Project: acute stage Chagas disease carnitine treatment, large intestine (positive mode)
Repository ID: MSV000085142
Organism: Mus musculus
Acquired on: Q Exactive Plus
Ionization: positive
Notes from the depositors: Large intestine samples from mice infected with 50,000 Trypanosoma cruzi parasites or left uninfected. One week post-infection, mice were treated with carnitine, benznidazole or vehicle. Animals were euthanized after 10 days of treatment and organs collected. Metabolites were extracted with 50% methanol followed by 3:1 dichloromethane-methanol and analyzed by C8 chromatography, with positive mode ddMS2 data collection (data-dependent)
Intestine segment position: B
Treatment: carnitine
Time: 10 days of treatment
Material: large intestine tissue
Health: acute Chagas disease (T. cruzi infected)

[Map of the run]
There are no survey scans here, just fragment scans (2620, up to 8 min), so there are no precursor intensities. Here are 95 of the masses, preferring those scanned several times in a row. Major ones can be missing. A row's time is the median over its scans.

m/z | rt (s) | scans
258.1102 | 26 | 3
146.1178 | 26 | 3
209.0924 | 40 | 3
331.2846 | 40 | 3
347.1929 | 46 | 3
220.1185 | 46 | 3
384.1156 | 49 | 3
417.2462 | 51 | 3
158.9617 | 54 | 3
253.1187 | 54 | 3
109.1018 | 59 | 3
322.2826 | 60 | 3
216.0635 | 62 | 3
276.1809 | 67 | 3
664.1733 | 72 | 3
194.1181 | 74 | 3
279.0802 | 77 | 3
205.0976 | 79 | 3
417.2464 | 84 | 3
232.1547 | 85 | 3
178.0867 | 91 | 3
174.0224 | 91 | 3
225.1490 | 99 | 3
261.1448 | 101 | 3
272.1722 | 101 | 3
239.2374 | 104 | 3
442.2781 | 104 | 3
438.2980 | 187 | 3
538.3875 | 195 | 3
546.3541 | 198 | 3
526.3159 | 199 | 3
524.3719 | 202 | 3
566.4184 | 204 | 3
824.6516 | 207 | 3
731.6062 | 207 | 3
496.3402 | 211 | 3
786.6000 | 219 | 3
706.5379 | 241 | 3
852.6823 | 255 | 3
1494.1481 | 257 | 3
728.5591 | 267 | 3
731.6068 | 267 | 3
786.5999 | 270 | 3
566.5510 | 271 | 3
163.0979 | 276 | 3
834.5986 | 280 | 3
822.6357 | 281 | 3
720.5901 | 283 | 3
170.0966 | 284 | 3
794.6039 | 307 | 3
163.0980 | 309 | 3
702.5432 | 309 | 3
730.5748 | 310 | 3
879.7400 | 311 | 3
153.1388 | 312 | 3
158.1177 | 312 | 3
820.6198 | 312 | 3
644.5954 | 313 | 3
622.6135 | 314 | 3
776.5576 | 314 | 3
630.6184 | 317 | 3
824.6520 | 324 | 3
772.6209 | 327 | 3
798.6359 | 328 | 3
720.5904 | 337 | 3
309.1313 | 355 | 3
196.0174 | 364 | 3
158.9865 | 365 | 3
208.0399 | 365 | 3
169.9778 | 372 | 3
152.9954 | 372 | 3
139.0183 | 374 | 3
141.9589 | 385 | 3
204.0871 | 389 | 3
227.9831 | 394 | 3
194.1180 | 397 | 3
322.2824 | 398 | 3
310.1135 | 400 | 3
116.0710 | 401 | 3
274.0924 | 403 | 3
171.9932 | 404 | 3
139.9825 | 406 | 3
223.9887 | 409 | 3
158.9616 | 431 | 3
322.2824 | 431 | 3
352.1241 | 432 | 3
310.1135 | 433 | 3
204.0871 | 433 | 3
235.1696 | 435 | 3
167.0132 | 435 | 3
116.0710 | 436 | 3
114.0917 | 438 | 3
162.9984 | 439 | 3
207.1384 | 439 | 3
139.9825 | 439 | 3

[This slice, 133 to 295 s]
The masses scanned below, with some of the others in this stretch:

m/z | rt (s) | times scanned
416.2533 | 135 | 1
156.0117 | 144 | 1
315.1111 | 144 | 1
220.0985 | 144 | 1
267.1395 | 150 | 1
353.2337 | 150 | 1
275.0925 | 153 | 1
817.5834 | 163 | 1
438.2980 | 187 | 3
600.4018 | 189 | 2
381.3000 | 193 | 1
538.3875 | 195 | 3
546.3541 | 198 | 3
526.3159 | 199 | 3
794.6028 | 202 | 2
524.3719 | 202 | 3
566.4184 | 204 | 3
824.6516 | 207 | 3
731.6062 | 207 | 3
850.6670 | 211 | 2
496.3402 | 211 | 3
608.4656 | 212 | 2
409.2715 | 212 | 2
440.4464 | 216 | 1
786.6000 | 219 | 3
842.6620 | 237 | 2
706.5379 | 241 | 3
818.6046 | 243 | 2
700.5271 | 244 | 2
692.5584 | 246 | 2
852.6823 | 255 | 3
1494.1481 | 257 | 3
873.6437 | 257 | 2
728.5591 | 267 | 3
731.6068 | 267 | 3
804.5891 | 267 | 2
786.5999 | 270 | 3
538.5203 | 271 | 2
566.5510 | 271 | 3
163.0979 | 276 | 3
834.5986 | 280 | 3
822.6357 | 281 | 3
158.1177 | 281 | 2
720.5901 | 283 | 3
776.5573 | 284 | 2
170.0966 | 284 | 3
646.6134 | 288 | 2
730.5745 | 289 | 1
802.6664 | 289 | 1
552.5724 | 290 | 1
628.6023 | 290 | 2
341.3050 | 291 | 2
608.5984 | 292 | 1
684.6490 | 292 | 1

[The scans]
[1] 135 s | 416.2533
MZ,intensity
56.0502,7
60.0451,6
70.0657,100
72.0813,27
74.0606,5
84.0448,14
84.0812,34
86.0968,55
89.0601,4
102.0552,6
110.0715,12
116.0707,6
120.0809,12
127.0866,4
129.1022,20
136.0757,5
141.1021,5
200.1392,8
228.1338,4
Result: C18H34N5O6+; most likely C18H33N5O6 as [M+H]+. No structure assigned. (p = 0.93). Class: Polypeptides.
Assigned peaks: 228.1338: C10H18N3O3+ | 200.1392: C9H18N3O2+ | 141.1021: C7H13N2O+ | 136.0757: C8H10NO+ | 129.1022: C6H13N2O+ | 127.0866: C6H11N2O+ | 120.0809: C8H10N+ | 116.0707: C5H10NO2+ | 110.0715: C5H8N3+ | 102.0552: C4H8NO2+ | 89.0601: C4H9O2+ | 86.0968: C5H12N+ | 84.0812: C5H10N+ | 84.0448: C4H6NO+ | 74.0606: C3H8NO+ | 72.0813: C4H10N+ | 70.0657: C4H8N+ | 60.0451: C2H6NO+ | 56.0502: C3H6N+

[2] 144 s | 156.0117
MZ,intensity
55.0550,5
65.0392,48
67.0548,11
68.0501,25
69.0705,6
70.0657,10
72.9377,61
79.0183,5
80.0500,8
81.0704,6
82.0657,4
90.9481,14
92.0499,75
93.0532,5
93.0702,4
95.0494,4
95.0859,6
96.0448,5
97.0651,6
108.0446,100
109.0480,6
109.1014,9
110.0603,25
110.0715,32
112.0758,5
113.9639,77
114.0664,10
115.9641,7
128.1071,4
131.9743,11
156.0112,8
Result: C6H6NO2S+; most likely C6H5NO2S as [M+H]+. No structure assigned. (p = 0.80).
Assigned peaks: 156.0112: C6H6NO2S+ (precursor) | 113.9639: C3NO2S+ | 108.0446: C6H6NO+ | 96.0448: C5H6NO+ | 92.0499: C6H6N+ | 80.0500: C5H6N+ | 79.0183: C5H3O+ | 68.0501: C4H6N+ | 65.0392: C5H5+

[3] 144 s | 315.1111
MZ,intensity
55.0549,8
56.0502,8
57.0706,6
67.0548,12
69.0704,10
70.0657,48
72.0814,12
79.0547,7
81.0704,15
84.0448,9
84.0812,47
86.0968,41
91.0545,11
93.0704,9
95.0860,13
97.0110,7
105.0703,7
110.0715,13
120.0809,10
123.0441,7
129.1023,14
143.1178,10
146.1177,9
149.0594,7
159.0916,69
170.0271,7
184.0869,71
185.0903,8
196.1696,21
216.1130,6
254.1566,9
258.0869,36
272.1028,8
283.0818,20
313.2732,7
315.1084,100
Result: Small ions: 159.0916 C10H11N2+, 120.0809 C8H10N+, 110.0715 C5H8N3+, 105.0703 C8H9+, 95.0860 C7H11+, 93.0704 C7H9+, 91.0545 C7H7+, 86.0968 C5H12N+, 84.0812 C5H10N+, 84.0448 C4H6NO+, 81.0704 C6H9+, 79.0547 C6H7+, 72.0814 C4H10N+, 70.0657 C4H8N+, 69.0704 C5H9+, 67.0548 C5H7+, 57.0706 C4H9+, 56.0502 C3H6N+, 55.0549 C4H7+. Commonly read as 159.0916 (tryptophan immonium), 110.0715 (histidine immonium), 91.0545 (benzyl or tropylium), though other structures fit.

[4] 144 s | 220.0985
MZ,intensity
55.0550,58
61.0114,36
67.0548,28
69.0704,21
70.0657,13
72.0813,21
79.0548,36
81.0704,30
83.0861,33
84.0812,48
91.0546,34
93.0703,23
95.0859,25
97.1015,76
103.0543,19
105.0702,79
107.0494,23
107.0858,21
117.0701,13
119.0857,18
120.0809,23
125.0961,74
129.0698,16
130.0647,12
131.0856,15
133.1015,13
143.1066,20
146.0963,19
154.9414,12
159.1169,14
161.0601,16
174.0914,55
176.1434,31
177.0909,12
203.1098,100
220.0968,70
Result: Ion formula probably C12H14NO3+. (p = 0.80).
Assigned peaks: 220.0968: C12H14NO3+ (precursor) | 177.0909: C11H13O2+ | 174.0914: C11H12NO+ | 161.0601: C10H9O2+ | 146.0963: C10H12N+ | 133.1015: C10H13+ | 131.0856: C10H11+ | 130.0647: C9H8N+ | 129.0698: C10H9+ | 120.0809: C8H10N+ | 119.0857: C9H11+ | 117.0701: C9H9+ | 107.0858: C8H11+ | 107.0494: C7H7O+ | 105.0702: C8H9+ | 103.0543: C8H7+ | 95.0859: C7H11+ | 93.0703: C7H9+ | 91.0546: C7H7+ | 84.0812: C5H10N+ | 83.0861: C6H11+ | 81.0704: C6H9+ | 79.0548: C6H7+ | 72.0813: C4H10N+ | 70.0657: C4H8N+ | 69.0704: C5H9+ | 67.0548: C5H7+ | 55.0550: C4H7+

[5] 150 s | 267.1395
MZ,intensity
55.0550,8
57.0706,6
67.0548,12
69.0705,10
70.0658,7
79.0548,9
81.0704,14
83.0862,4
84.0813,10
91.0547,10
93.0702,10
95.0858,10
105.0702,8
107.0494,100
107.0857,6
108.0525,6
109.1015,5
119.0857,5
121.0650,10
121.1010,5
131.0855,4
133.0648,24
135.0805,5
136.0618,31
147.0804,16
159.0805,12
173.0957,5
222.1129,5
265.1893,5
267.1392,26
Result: Small ions: 119.0857 C9H11+, 107.0857 C8H11+, 107.0494 C7H7O+, 105.0702 C8H9+, 95.0858 C7H11+, 93.0702 C7H9+, 91.0547 C7H7+, 84.0813 C5H10N+, 81.0704 C6H9+, 79.0548 C6H7+, 70.0658 C4H8N+, 69.0705 C5H9+, 67.0548 C5H7+, 57.0706 C4H9+, 55.0550 C4H7+.

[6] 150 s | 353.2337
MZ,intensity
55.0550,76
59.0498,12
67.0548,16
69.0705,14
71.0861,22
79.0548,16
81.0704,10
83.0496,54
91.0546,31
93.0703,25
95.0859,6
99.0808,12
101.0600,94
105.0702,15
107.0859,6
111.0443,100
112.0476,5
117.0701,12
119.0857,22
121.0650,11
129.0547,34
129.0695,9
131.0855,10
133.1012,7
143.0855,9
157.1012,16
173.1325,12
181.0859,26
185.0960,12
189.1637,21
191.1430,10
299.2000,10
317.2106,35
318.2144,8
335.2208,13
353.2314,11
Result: Ion formula probably C20H33O5+. (p = 0.80).
Assigned peaks: 353.2314: C20H33O5+ (precursor) | 335.2208: C20H31O4+ | 317.2106: C20H29O3+ | 299.2000: C20H27O2+ | 191.1430: C13H19O+ | 189.1637: C14H21+ | 185.0960: C13H13O+ | 181.0859: C10H13O3+ | 173.1325: C13H17+ | 157.1012: C12H13+ | 143.0855: C11H11+ | 133.1012: C10H13+ | 131.0855: C10H11+ | 129.0695: C10H9+ | 129.0547: C6H9O3+ | 121.0650: C8H9O+ | 119.0857: C9H11+ | 117.0701: C9H9+ | 111.0443: C6H7O2+ | 107.0859: C8H11+ | 105.0702: C8H9+ | 101.0600: C5H9O2+ | 99.0808: C6H11O+ | 95.0859: C7H11+ | 93.0703: C7H9+ | 91.0546: C7H7+ | 83.0496: C5H7O+ | 81.0704: C6H9+ | 79.0548: C6H7+ | 71.0861: C5H11+ | 69.0705: C5H9+ | 67.0548: C5H7+ | 59.0498: C3H7O+ | 55.0550: C4H7+

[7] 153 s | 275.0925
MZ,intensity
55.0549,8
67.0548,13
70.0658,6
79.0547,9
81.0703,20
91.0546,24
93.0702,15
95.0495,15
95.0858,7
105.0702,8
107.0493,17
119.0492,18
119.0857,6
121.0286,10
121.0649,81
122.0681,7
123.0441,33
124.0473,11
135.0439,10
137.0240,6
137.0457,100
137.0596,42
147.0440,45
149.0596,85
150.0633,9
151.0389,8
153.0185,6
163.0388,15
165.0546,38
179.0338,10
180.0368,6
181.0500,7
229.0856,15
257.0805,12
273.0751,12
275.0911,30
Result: C15H15O5+; most likely C15H14O5 as [M+H]+. No structure assigned. (p = 0.97).
Assigned peaks: 275.0911: C15H15O5+ (precursor) | 257.0805: C15H13O4+ | 229.0856: C14H13O3+ | 181.0500: C9H9O4+ | 179.0338: C9H7O4+ | 165.0546: C9H9O3+ | 163.0388: C9H7O3+ | 153.0185: C7H5O4+ | 151.0389: C8H7O3+ | 149.0596: C9H9O2+ | 147.0440: C9H7O2+ | 137.0596: C8H9O2+ | 137.0457: C4H9O5+ | 137.0240: C7H5O3+ | 135.0439: C8H7O2+ | 123.0441: C7H7O2+ | 121.0649: C8H9O+ | 121.0286: C7H5O2+ | 119.0857: C9H11+ | 119.0492: C8H7O+ | 107.0493: C7H7O+ | 105.0702: C8H9+ | 95.0858: C7H11+ | 95.0495: C6H7O+ | 93.0702: C7H9+ | 91.0546: C7H7+ | 81.0703: C6H9+ | 79.0547: C6H7+ | 67.0548: C5H7+ | 55.0549: C4H7+
Candidates for C15H14O5 [M+H]+, with the chance of each: 18% 3'-Hydroxy-O-desmethylangolensin, CC(C(=O)c1ccc(O)c(O)c1O)c1ccc(O)cc1 | 17% 5'-Hydroxy-O-desmethylangolensin, CC(C(=O)c1cc(O)c(O)cc1O)c1ccc(O)cc1 | 5% 6'-Hydroxy-O-desmethylangolensin, CC(C(=O)c1c(O)cc(O)cc1O)c1ccc(O)cc1 | 4% 2,5-dihydroxy-4-[1-(4-hydroxyphenyl)ethyl]benzoic acid, CC(c1ccc(O)cc1)c1cc(O)c(C(=O)O)cc1O | 56% none of these

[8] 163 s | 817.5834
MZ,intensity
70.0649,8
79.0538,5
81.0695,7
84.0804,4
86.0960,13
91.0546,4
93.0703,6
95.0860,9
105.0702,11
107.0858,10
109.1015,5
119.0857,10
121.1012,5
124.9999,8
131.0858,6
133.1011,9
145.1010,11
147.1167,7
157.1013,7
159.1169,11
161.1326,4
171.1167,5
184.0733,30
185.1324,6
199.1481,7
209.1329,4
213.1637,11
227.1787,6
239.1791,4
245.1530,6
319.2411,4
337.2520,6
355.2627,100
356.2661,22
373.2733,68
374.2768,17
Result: Neutral formula C24H40O5 ([2M+H]+); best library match cholic acid, SMILES CC(CCC(=O)O)C1CCC2C3C(O)CC4CC(O)CCC4(C)C3CC(O)C12C. Compound class: Lipids and lipid-like molecules / Steroids and steroid derivatives.
Assigned peaks: 373.2733: C24H37O3+ | 355.2627: C24H35O2+ | 337.2520: C24H33O+ | 245.1530: C16H21O2+ | 239.1791: C18H23+ | 213.1637: C16H21+ | 209.1329: C16H17+ | 199.1481: C15H19+ | 185.1324: C14H17+ | 171.1167: C13H15+ | 161.1326: C12H17+ | 159.1169: C12H15+ | 157.1013: C12H13+ | 147.1167: C11H15+ | 145.1010: C11H13+ | 133.1011: C10H13+ | 131.0858: C10H11+ | 121.1012: C9H13+ | 119.0857: C9H11+ | 109.1015: C8H13+ | 107.0858: C8H11+ | 105.0702: C8H9+ | 95.0860: C7H11+ | 93.0703: C7H9+ | 91.0546: C7H7+ | 81.0695: C6H9+ | 79.0538: C6H7+

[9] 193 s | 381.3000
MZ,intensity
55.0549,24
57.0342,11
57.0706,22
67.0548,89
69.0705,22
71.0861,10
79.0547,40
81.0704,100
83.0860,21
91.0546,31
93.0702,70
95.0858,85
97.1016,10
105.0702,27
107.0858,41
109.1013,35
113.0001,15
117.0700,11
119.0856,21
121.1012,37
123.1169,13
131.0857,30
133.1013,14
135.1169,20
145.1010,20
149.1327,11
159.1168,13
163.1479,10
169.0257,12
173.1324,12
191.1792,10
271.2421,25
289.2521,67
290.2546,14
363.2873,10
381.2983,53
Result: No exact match. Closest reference: MG 18:3 ([M+H]+ 353.2686), shifted by +28.0313 (+C2H4). (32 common, 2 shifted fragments) So [M+H]+ of C23H40O4. Likely change: C2H4 more (chain two carbons longer, or two methyls). The scaffold is a hypothesis.
Assigned peaks: 381.2983: C23H41O4+ (precursor) | 289.2521: C20H33O+ | 271.2421: C20H31+ | 191.1792: C14H23+ | 173.1324: C13H17+ | 163.1479: C12H19+ | 159.1168: C12H15+ | 149.1327: C11H17+ | 145.1010: C11H13+ | 135.1169: C10H15+ | 133.1013: C10H13+ | 131.0857: C10H11+ | 123.1169: C9H15+ | 121.1012: C9H13+ | 119.0856: C9H11+ | 117.0700: C9H9+ | 109.1013: C8H13+ | 107.0858: C8H11+ | 105.0702: C8H9+ | 97.1016: C7H13+ | 95.0858: C7H11+ | 93.0702: C7H9+ | 91.0546: C7H7+ | 83.0860: C6H11+ | 81.0704: C6H9+ | 79.0547: C6H7+ | 69.0705: C5H9+ | 67.0548: C5H7+ | 57.0706: C4H9+ | 57.0342: C3H5O+ | 55.0549: C4H7+

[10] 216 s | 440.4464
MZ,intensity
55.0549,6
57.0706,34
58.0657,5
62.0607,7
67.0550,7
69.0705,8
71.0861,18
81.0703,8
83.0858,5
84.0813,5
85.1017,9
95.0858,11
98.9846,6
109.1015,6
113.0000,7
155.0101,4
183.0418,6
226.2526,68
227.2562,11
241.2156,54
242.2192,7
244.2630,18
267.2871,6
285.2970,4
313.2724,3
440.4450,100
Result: C28H58NO2+; most likely C28H57NO2 as [M+H]+. No structure assigned. (p = 0.96). Class: Fatty Acyls.
Assigned peaks: 440.4450: C28H58NO2+ (precursor) | 244.2630: C15H34NO+ | 241.2156: C15H29O2+ | 226.2526: C15H32N+ | 109.1015: C8H13+ | 95.0858: C7H11+ | 85.1017: C6H13+ | 84.0813: C5H10N+ | 83.0858: C6H11+ | 81.0703: C6H9+ | 71.0861: C5H11+ | 69.0705: C5H9+ | 67.0550: C5H7+ | 62.0607: C2H8NO+ | 58.0657: C3H8N+ | 57.0706: C4H9+ | 55.0549: C4H7+

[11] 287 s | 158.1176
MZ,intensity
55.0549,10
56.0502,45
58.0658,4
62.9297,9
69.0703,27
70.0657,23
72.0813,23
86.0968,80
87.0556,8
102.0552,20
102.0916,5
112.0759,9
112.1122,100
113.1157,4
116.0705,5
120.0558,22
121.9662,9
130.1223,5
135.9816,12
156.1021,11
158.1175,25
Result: C8H16NO2+; most likely C8H15NO2 as [M+H]+. No structure assigned. (p = 0.85).
Assigned peaks: 158.1175: C8H16NO2+ (precursor) | 130.1223: C7H16NO+ | 116.0705: C5H10NO2+ | 112.1122: C7H14N+ | 112.0759: C6H10NO+ | 102.0916: C5H12NO+ | 102.0552: C4H8NO2+ | 86.0968: C5H12N+ | 72.0813: C4H10N+ | 70.0657: C4H8N+ | 69.0703: C5H9+ | 58.0658: C3H8N+ | 56.0502: C3H6N+ | 55.0549: C4H7+
Candidates for C8H15NO2 [M+H]+, with the chance of each: 13% 2-(ethenylamino)-4-methylpentanoic acid, C=CNC(CC(C)C)C(=O)O | 4% 2-methyl-4-(2-methylpropyl)-1,3-oxazolidin-5-one, CC(C)CC1NC(C)OC1=O | 83% none of these

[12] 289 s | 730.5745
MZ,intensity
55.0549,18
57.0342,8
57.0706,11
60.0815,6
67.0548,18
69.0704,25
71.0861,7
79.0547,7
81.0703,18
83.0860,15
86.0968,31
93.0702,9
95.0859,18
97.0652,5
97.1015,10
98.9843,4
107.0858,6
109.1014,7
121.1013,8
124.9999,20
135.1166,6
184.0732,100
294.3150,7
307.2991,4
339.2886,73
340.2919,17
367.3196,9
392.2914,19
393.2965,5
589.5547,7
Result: The ion is C41H81NO7P+. (p = 0.99). Class: Glycerophospholipids.
Assigned peaks: 589.5547: C39H73O3+ | 392.2914: C20H43NO4P+ | 339.2886: C21H39O3+ | 307.2991: C21H39O+ | 294.3150: C20H40N+ | 184.0732: C5H15NO4P+ | 135.1166: C10H15+ | 124.9999: C2H6O4P+ | 121.1013: C9H13+ | 109.1014: C8H13+ | 107.0858: C8H11+ | 98.9843: H4O4P+ | 97.1015: C7H13+ | 97.0652: C6H9O+ | 95.0859: C7H11+ | 93.0702: C7H9+ | 86.0968: C5H12N+ | 83.0860: C6H11+ | 81.0703: C6H9+ | 79.0547: C6H7+ | 71.0861: C5H11+ | 69.0704: C5H9+ | 67.0548: C5H7+ | 60.0815: C3H10N+ | 57.0706: C4H9+ | 57.0342: C3H5O+ | 55.0549: C4H7+

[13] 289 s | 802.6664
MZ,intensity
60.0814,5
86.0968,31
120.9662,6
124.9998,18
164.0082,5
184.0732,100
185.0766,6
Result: [M+H]+ of PC O-38:1, C46H92NO7P (rule-based lipid annotation). Sum composition; the individual chains are not resolved.
Assigned peaks: 184.0732: C5H15NO4P+ | 124.9998: C2H6O4P+ | 86.0968: C5H12N+ | 60.0814: C3H10N+

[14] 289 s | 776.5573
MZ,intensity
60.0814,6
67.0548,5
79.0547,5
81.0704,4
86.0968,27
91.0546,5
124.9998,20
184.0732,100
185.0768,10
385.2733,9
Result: The ion is C45H79NO7P+. (p = 0.98). Class: Glycerophospholipids.
Assigned peaks: 184.0732: C5H15NO4P+ | 124.9998: C2H6O4P+ | 91.0546: C7H7+ | 86.0968: C5H12N+ | 81.0704: C6H9+ | 79.0547: C6H7+ | 67.0548: C5H7+ | 60.0814: C3H10N+

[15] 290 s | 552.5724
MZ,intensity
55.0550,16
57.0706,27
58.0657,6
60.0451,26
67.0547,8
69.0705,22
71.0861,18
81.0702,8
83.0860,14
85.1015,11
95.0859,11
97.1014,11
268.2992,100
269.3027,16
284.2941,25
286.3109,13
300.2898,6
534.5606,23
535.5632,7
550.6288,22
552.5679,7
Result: C36H74NO2+; most likely C36H73NO2 as [M+H]+. No structure assigned. (p = 0.85).
Assigned peaks: 552.5679: C36H74NO2+ (precursor) | 534.5606: C36H72NO+ | 300.2898: C18H38NO2+ | 286.3109: C18H40NO+ | 284.2941: C18H38NO+ | 268.2992: C18H38N+ | 97.1014: C7H13+ | 95.0859: C7H11+ | 85.1015: C6H13+ | 83.0860: C6H11+ | 81.0702: C6H9+ | 71.0861: C5H11+ | 69.0705: C5H9+ | 67.0547: C5H7+ | 60.0451: C2H6NO+ | 58.0657: C3H8N+ | 57.0706: C4H9+ | 55.0550: C4H7+
Candidates for C36H73NO2 [M+H]+, with the chance of each: 6% N-(12-hydroxyoctadecyl)octadecanamide, CCCCCCCCCCCCCCCCCC(=O)NCCCCCCCCCCCC(O)CCCCCC | 5% N-[(2S,3R)-3-hydroxyoctadecan-2-yl]octadecanamide, CCCCCCCCCCCCCCCCCC(=O)NC(C)C(O)CCCCCCCCCCCCCCC | 4% N-(1-hydroxyoctadecan-2-yl)octadecanamide, CCCCCCCCCCCCCCCCCC(=O)NC(CO)CCCCCCCCCCCCCCCC | 85% none of these

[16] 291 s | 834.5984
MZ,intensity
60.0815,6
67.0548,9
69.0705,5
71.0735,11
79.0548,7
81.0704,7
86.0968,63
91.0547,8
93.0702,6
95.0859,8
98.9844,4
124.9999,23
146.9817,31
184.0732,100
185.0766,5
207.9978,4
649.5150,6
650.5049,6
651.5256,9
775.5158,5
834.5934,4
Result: [M+H]+ of PC 40:6, C48H84NO8P. (p = 0.95).
Assigned peaks: 834.5934: C48H85NO8P+ (precursor) | 649.5150: C36H74O7P+ | 184.0732: C5H15NO4P+ | 124.9999: C2H6O4P+ | 98.9844: H4O4P+ | 95.0859: C7H11+ | 93.0702: C7H9+ | 91.0547: C7H7+ | 86.0968: C5H12N+ | 81.0704: C6H9+ | 79.0548: C6H7+ | 69.0705: C5H9+ | 67.0548: C5H7+ | 60.0815: C3H10N+

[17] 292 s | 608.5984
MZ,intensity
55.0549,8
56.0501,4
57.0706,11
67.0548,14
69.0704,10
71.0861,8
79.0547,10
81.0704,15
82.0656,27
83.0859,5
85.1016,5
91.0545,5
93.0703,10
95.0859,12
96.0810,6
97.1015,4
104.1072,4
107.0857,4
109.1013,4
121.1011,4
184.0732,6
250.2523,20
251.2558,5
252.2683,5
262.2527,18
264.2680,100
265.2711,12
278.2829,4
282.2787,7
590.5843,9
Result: ceramide; Cer 18:1;O2/21:0; C39H77NO3; [M+H]+. Double-bond positions are not determined.
Assigned peaks: 282.2787: C18H36NO+ | 264.2680: C18H34N+ | 262.2527: C18H32N+ | 252.2683: C17H34N+ | 250.2523: C17H32N+ | 121.1011: C9H13+ | 109.1013: C8H13+ | 107.0857: C8H11+ | 97.1015: C7H13+ | 96.0810: C6H10N+ | 95.0859: C7H11+ | 93.0703: C7H9+ | 91.0545: C7H7+ | 85.1016: C6H13+ | 83.0859: C6H11+ | 82.0656: C5H8N+ | 81.0704: C6H9+ | 79.0547: C6H7+ | 71.0861: C5H11+ | 69.0704: C5H9+ | 67.0548: C5H7+ | 57.0706: C4H9+ | 56.0501: C3H6N+ | 55.0549: C4H7+

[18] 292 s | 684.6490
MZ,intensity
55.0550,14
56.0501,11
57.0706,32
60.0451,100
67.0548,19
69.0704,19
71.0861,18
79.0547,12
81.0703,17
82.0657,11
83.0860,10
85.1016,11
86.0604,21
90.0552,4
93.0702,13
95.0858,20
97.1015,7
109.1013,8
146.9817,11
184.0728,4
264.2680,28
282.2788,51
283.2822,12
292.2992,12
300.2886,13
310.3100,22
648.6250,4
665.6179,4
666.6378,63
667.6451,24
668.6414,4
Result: C42H86NO5+; most likely C42H85NO5 as [M+H]+. No structure assigned. (p = 0.92). Class: Sphingolipids.
Assigned peaks: 666.6378: C42H84NO4+ | 310.3100: C20H40NO+ | 292.2992: C20H38N+ | 282.2788: C18H36NO+ | 264.2680: C18H34N+ | 109.1013: C8H13+ | 97.1015: C7H13+ | 95.0858: C7H11+ | 93.0702: C7H9+ | 90.0552: C3H8NO2+ | 86.0604: C4H8NO+ | 85.1016: C6H13+ | 83.0860: C6H11+ | 82.0657: C5H8N+ | 81.0703: C6H9+ | 79.0547: C6H7+ | 71.0861: C5H11+ | 69.0704: C5H9+ | 67.0548: C5H7+ | 60.0451: C2H6NO+ | 57.0706: C4H9+ | 56.0501: C3H6N+ | 55.0550: C4H7+

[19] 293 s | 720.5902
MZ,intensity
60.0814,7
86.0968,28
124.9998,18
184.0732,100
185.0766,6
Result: ether phosphatidylcholine; PC O-32:0; C40H82NO7P; [M+H]+.
Assigned peaks: 184.0732: C5H15NO4P+ | 124.9998: C2H6O4P+ | 86.0968: C5H12N+ | 60.0814: C3H10N+

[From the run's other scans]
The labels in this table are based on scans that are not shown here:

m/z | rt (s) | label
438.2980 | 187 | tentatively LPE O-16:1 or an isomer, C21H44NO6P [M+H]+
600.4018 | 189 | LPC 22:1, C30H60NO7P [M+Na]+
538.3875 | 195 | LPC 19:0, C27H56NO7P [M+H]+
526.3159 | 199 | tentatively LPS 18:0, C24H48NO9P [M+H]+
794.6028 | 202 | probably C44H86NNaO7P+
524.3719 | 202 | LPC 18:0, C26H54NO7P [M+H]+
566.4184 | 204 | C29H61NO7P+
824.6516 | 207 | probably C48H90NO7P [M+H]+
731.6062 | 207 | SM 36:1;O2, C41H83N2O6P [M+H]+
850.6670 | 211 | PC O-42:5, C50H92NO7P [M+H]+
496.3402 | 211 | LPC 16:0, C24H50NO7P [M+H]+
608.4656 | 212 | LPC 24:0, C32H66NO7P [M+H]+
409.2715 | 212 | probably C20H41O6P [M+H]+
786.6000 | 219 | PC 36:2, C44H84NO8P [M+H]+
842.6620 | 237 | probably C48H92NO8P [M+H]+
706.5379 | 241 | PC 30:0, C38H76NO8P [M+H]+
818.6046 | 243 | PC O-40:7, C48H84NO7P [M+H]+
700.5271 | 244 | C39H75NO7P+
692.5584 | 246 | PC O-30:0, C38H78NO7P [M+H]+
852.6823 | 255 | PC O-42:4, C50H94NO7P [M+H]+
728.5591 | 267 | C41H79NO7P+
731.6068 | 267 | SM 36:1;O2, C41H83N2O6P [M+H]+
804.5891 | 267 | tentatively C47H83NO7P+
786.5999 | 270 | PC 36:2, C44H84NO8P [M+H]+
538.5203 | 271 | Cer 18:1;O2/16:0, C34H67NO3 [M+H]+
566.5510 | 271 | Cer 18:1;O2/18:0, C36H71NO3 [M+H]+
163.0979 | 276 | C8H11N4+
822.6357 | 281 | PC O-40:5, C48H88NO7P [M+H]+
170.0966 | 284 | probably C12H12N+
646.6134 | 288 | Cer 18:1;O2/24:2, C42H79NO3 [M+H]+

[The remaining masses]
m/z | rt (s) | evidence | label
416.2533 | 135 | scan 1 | probably C18H33N5O6 [M+H]+
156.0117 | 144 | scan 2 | probably C6H5NO2S [M+H]+
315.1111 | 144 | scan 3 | unassigned
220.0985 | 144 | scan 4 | tentatively C12H14NO3+
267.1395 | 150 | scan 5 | unassigned
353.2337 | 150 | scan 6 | tentatively C20H33O5+
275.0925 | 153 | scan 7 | probably C15H14O5 [M+H]+
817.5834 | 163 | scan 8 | putatively cholic acid, C24H40O5 [2M+H]+
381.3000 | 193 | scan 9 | probably C23H40O4 [M+H]+
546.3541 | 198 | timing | probably [M+Na]+ of the molecule that gives 524.3719 (LPC 18:0)
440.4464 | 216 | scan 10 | probably C28H57NO2 [M+H]+
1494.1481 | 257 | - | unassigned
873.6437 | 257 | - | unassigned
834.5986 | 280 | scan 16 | PC 40:6, C48H84NO8P [M+H]+
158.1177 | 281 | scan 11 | probably C8H15NO2 [M+H]+
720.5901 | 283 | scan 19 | PC O-32:0, C40H82NO7P [M+H]+
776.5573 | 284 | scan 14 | C45H79NO7P+
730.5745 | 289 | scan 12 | C41H81NO7P+
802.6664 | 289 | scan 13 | PC O-38:1, C46H92NO7P [M+H]+
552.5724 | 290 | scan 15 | probably C36H73NO2 [M+H]+
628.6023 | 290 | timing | probably [M+H-H2O]+ of the molecule that gives 646.6134 (Cer 18:1;O2/24:2)
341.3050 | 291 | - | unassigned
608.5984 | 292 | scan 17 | Cer 18:1;O2/21:0, C39H77NO3 [M+H]+
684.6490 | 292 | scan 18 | probably C42H85NO5 [M+H]+

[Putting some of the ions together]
- At 202 s, 2 masses probably come from one molecule, LPC 18:0 (C26H54NO7P): 524.3719 [M+H]+ and 546.3541 [M+Na]+.
- At 288 s, 2 masses probably come from one molecule, Cer 18:1;O2/24:2 (C42H79NO3): 646.6134 [M+H]+ and 628.6023 [M+H-H2O]+.